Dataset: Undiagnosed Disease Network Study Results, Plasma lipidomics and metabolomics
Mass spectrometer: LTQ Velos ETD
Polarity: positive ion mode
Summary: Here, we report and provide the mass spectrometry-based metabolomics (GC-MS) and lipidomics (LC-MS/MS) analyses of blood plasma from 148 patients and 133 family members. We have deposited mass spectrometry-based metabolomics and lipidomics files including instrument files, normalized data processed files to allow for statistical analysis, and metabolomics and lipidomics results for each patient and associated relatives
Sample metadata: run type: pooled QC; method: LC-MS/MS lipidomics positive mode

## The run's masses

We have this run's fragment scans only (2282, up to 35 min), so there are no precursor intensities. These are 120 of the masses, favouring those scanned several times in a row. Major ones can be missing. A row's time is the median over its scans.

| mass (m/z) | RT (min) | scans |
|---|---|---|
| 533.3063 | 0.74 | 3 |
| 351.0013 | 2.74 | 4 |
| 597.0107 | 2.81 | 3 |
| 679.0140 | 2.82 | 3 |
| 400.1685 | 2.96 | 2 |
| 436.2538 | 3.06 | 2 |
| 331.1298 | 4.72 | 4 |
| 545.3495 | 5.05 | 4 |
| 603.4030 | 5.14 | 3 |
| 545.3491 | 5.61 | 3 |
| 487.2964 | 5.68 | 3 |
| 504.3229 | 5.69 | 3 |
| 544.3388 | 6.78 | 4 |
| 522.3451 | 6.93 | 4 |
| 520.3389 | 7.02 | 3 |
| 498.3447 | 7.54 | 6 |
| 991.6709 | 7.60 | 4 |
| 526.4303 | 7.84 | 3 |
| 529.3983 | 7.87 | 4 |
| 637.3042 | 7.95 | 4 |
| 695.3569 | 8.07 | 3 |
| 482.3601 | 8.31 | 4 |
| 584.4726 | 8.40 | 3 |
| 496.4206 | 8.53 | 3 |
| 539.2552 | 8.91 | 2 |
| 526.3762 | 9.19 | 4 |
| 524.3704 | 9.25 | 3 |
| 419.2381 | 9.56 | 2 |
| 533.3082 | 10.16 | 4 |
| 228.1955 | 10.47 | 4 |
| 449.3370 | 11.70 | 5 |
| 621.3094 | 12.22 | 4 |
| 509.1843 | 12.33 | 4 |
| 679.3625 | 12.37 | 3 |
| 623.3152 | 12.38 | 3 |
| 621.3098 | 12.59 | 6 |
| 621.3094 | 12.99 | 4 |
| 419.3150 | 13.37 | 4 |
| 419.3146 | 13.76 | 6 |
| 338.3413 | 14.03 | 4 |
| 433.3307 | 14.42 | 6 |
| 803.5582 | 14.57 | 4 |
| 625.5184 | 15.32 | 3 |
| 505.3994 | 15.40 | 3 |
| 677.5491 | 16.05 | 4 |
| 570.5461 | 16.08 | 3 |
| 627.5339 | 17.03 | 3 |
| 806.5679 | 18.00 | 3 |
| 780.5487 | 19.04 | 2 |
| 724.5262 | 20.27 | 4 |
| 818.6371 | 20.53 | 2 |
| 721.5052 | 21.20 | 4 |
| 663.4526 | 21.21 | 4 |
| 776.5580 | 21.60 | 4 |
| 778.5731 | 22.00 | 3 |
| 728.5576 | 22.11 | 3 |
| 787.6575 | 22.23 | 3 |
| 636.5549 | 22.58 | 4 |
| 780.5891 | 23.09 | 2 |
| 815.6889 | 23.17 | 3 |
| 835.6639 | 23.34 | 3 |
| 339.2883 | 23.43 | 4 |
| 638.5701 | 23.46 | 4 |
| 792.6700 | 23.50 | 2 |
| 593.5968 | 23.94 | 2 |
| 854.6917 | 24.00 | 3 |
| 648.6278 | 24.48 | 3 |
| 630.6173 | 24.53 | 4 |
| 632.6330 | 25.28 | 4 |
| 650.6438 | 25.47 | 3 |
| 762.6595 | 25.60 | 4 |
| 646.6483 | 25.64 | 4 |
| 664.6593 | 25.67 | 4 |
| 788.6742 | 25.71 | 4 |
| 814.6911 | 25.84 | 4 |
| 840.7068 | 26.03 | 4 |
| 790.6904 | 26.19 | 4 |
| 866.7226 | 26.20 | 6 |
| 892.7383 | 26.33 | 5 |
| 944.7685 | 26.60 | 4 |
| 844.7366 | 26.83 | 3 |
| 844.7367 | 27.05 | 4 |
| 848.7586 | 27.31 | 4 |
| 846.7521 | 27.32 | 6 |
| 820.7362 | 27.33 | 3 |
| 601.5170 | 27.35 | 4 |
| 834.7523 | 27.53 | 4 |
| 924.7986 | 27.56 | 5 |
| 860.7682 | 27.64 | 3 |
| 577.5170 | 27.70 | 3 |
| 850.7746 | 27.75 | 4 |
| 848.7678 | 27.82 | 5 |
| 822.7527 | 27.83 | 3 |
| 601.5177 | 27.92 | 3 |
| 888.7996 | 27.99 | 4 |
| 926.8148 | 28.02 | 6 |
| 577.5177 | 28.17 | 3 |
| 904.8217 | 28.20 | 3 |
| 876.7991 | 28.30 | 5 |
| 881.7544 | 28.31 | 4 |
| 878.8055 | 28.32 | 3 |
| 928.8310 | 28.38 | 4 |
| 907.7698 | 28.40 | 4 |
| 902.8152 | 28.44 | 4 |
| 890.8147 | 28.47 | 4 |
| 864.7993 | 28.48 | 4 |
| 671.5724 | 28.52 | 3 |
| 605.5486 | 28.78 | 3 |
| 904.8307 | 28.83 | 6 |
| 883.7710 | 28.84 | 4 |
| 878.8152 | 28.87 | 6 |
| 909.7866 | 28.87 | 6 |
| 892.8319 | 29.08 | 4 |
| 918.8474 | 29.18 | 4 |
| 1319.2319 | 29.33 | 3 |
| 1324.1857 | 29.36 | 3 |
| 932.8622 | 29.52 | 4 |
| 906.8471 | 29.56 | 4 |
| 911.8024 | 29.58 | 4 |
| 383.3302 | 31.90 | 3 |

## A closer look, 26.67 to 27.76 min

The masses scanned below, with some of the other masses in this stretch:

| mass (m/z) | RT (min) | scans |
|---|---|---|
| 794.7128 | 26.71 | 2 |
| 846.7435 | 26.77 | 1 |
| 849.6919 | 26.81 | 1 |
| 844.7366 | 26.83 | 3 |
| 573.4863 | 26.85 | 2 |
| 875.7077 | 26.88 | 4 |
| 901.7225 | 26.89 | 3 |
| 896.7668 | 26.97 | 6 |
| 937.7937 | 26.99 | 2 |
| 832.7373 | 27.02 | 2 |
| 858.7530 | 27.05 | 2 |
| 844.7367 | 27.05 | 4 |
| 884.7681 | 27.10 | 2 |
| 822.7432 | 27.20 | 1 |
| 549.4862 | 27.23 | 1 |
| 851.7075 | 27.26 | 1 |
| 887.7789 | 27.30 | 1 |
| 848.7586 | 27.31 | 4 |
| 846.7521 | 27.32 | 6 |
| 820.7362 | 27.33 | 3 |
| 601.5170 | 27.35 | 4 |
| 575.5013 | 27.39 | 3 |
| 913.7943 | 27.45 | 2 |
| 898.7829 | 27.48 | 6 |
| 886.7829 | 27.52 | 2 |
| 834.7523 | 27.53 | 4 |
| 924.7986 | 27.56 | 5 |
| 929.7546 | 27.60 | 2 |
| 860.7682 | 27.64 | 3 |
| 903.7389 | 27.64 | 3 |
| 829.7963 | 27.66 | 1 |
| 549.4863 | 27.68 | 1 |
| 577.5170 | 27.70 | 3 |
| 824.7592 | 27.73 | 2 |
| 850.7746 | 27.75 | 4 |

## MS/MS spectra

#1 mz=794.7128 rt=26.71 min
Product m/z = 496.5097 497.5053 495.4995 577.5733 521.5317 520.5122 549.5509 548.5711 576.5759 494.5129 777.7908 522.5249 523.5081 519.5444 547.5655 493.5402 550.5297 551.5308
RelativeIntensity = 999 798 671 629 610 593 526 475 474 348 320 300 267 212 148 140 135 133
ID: Tentative composition C49H94NO6+. The selected precursor is its M+2 isotope peak.

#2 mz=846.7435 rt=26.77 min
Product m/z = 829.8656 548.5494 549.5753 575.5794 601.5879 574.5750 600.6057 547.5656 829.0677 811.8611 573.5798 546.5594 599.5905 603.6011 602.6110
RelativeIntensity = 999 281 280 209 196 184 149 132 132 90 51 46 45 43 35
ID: Tentative composition C53H98NO6+. The selected precursor is its M+2 isotope peak.

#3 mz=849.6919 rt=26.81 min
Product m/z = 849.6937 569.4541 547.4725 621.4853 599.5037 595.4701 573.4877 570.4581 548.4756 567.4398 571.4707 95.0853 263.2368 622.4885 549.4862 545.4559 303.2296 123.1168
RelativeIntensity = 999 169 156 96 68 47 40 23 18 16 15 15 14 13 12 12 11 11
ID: Tentative composition C53H94NaO6+.
Peak assignments: m/z 95.0853 C7H11+ | m/z 123.1168 C9H15+ | m/z 263.2368 C18H31O+ | m/z 303.2296 C18H32NaO2+ | m/z 547.4725 C35H63O4+ | m/z 573.4877 C37H65O4+ | m/z 599.5037 C39H67O4+ | m/z 621.4853 C39H66NaO4+ | m/z 849.6937 precursor

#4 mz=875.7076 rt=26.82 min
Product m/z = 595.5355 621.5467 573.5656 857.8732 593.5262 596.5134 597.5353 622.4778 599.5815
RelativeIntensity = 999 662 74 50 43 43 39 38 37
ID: Ion formula C55H96NaO6+; adduct and structure open. A better scan would help confirm this.

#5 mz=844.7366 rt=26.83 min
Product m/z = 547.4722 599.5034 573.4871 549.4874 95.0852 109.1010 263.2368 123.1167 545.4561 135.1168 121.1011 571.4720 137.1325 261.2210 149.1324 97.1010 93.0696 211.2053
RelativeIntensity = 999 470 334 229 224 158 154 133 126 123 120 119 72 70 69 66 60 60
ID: Level 3: TG 50:4 | C53H94O6 | [M+NH4]+.
Peak assignments: m/z 93.0696 C7H9+ | m/z 95.0852 C7H11+ | m/z 97.1010 C7H13+ | m/z 109.1010 C8H13+ | m/z 121.1011 C9H13+ | m/z 123.1167 C9H15+ | m/z 135.1168 C10H15+ | m/z 137.1325 C10H17+ | m/z 149.1324 C11H17+ | m/z 211.2053 C14H27O+ | m/z 261.2210 C18H29O+ | m/z 263.2368 C18H31O+ | m/z 545.4561 C35H61O4+ | m/z 547.4722 C35H63O4+ | m/z 549.4874 C35H65O4+ | m/z 571.4720 C37H63O4+ | m/z 573.4871 C37H65O4+ | m/z 599.5034 C39H67O4+

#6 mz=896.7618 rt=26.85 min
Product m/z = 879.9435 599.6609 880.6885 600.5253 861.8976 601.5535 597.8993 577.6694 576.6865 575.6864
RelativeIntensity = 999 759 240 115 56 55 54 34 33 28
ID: Tentative composition C57H100NO6+. The selected precursor is its M+2 isotope peak.

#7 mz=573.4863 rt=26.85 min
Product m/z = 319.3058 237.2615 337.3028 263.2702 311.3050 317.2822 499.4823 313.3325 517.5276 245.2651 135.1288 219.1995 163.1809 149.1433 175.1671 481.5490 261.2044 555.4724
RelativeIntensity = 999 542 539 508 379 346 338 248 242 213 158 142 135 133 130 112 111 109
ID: Tentative composition C37H65O4+. A better scan would help confirm this.

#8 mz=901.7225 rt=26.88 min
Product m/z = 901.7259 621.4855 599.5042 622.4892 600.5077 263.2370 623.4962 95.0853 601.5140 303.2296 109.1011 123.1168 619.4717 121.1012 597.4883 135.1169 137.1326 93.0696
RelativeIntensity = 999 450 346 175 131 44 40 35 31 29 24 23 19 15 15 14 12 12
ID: Tentative composition C57H98NaO6+.
Peak assignments: m/z 95.0853 C7H11+ | m/z 109.1011 C8H13+ | m/z 123.1168 C9H15+ | m/z 263.2370 C18H31O+ | m/z 303.2296 C18H32NaO2+ | m/z 599.5042 C39H67O4+ | m/z 901.7259 precursor

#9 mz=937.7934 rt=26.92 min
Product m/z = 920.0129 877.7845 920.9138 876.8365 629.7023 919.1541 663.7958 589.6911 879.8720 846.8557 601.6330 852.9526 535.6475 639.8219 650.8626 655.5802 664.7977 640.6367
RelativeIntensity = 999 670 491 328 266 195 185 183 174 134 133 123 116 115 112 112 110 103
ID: Tentative composition C59H105N2O6+. This ion alone may not settle the call.

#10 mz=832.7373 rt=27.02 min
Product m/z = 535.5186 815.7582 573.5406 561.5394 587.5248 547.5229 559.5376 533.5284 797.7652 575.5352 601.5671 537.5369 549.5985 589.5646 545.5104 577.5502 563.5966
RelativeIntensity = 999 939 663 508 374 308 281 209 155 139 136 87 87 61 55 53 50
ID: Tentative composition C52H98NO6+.

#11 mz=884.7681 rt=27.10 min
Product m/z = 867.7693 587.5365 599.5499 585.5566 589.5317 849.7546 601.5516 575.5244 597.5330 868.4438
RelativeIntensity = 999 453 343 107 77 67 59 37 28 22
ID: Tentative composition C56H102NO6+. A better scan would help confirm this.
Peak assignments: m/z 867.7693 C56H101NO5+•

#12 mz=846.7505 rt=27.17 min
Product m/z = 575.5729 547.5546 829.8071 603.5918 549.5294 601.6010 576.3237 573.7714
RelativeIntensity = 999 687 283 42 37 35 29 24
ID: Ion formula C53H100NO6+; adduct and structure open. A better scan would help confirm this.

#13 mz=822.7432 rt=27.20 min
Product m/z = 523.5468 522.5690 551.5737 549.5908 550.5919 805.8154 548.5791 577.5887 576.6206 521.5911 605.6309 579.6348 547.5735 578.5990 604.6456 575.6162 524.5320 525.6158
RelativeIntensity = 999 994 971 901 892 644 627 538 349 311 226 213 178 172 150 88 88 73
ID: Tentative composition C51H98NO6+. The selected precursor is its M+2 isotope peak.

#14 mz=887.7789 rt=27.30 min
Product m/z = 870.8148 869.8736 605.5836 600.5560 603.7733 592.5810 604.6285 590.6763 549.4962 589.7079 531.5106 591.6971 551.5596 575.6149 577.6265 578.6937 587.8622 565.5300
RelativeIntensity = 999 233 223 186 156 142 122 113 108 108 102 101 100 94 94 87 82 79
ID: Tentative composition C55H103N2O6+. This ion alone may not settle the call.

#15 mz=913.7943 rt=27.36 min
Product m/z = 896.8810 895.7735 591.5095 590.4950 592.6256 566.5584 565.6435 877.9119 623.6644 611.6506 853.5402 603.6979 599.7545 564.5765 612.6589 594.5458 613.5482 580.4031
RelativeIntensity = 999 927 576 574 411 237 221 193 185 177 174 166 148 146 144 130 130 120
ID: Tentative composition C57H105N2O6+. This ion alone may not settle the call.

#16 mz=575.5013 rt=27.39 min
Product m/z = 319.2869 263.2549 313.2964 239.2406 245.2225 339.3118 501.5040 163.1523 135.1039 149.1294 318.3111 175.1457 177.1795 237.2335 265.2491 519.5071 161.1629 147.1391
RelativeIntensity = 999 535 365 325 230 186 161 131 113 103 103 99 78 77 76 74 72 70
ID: Ion formula C37H67O4+; adduct and structure open. A better scan would help confirm this.

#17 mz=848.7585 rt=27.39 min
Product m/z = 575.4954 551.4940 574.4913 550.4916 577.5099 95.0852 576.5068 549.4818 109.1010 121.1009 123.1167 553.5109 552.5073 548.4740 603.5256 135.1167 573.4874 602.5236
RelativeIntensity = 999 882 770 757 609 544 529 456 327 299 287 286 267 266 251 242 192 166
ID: Ion formula C53H100NO6+; adduct and structure open. The selected precursor is its M+2 isotope peak.

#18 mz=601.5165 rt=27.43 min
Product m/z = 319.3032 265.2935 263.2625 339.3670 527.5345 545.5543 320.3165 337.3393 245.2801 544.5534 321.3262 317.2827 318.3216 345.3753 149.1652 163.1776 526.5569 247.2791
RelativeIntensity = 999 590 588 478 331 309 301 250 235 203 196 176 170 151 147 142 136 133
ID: Tentative composition C39H69O4+. A better scan would help confirm this.

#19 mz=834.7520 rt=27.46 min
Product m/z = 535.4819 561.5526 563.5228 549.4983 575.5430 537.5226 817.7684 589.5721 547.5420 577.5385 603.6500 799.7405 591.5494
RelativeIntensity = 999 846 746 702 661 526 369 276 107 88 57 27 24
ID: Tentative composition C52H100NO6+.

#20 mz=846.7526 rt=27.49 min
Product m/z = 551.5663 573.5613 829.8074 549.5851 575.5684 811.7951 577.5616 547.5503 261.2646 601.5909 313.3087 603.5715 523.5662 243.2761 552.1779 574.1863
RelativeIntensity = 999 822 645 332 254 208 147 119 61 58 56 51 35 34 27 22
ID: Ion formula C53H100NO6+; adduct and structure open. A better scan would help confirm this.

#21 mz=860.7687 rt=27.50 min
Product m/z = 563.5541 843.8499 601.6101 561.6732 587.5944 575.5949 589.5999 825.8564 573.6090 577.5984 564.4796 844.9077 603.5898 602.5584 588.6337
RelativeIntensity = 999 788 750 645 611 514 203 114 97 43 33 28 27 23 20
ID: Ion formula C54H102NO6+; adduct and structure open. A better scan would help confirm this.

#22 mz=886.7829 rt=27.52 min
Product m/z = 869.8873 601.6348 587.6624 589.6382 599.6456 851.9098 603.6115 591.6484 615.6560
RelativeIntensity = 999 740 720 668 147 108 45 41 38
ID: Ion formula C56H104NO6+; adduct and structure open. A better scan would help confirm this.

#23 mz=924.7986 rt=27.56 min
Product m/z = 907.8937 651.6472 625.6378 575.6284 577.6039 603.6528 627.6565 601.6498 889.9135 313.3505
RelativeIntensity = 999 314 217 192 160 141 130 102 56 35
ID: Ion formula C59H106NO6+; adduct and structure open. A better scan would help confirm this.

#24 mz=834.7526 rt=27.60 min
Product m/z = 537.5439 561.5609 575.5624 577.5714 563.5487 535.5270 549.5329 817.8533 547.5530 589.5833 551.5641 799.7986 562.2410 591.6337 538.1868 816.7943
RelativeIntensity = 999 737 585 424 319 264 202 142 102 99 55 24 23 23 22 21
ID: Tentative composition C52H100NO6+.

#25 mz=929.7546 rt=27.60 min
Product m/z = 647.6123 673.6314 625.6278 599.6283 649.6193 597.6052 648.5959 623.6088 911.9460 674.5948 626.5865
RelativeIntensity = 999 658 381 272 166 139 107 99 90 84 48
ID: Tentative composition C59H102NaO6+.
Peak assignments: m/z 623.6088 C42H80NaO+ | m/z 673.6314 C41H85O6+

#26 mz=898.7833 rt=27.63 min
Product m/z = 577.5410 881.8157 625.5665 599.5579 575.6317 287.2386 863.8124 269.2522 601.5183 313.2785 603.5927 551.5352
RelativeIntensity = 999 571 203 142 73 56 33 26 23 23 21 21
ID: Tentative composition C57H104NO6+.

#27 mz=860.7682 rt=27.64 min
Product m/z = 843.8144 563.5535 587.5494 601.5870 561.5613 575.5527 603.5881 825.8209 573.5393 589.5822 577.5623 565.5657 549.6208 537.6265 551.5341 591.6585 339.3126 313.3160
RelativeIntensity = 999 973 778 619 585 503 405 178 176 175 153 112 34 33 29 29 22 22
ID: Tentative composition C54H102NO6+. A better scan would help confirm this.

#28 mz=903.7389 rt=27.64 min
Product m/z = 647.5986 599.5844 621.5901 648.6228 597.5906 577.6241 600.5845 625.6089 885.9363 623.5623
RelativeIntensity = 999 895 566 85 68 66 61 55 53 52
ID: Ion formula C57H100NaO6+; adduct and structure open. A better scan would help confirm this.

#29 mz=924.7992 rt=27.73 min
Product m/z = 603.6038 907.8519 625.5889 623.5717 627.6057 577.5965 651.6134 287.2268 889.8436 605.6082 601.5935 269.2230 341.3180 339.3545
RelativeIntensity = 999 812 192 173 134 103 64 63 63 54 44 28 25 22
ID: Tentative composition C59H106NO6+. A better scan would help confirm this.

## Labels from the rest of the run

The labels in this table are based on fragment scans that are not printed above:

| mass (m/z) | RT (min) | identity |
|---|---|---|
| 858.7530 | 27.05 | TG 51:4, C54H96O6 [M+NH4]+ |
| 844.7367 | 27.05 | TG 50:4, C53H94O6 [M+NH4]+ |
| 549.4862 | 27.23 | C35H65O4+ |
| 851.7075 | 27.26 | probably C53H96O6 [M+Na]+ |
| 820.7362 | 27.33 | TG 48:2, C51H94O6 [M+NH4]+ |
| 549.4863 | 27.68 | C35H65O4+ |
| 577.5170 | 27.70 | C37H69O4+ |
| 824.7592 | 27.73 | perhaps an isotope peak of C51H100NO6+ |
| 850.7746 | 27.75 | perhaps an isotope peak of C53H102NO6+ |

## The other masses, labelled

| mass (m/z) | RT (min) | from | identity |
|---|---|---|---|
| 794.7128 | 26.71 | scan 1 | perhaps an isotope peak of C49H94NO6+ |
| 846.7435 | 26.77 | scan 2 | perhaps an isotope peak of C53H98NO6+ |
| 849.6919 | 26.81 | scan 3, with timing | probably [M+Na]+ of the molecule that gives 844.7366 (TG 50:4) |
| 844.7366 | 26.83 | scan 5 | TG 50:4, C53H94O6 [M+NH4]+ |
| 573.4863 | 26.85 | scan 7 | tentatively C37H65O4+ |
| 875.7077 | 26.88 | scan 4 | probably C55H96NaO6+ |
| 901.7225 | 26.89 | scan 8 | tentatively C57H98NaO6+ |
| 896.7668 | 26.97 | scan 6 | perhaps an isotope peak of C57H100NO6+ |
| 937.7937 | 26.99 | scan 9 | tentatively C59H105N2O6+ |
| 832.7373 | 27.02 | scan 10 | tentatively C52H98NO6+ |
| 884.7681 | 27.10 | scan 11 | tentatively C56H102NO6+ |
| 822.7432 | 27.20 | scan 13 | perhaps an isotope peak of C51H98NO6+ |
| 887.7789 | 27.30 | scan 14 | tentatively C55H103N2O6+ |
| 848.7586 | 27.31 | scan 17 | perhaps an isotope peak of C53H100NO6+ |
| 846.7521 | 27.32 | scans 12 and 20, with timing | probably [M+NH4]+ of the molecule that gives 851.7075 (C53H96O6) |
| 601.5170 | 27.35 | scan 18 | tentatively C39H69O4+ |
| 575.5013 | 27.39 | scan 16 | probably C37H67O4+ |
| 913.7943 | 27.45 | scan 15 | tentatively C57H105N2O6+ |
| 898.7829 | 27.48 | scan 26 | tentatively C57H104NO6+ |
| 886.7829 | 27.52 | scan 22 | probably C56H104NO6+ |
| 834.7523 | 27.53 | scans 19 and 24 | tentatively C52H100NO6+ |
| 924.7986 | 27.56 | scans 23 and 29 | probably C59H106NO6+ |
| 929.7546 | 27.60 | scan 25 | tentatively C59H102NaO6+ |
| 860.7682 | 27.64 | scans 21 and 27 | probably C54H102NO6+ |
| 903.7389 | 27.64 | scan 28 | probably C57H100NaO6+ |
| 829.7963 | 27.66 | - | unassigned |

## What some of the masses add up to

- At 26.83 min, 2 masses probably come from one molecule, TG 50:4 (C53H94O6): 844.7366 [M+NH4]+ and 849.6919 [M+Na]+.
- At 27.26 min, 2 masses probably come from one molecule, C53H96O6: 851.7075 [M+Na]+ and 846.7521 [M+NH4]+.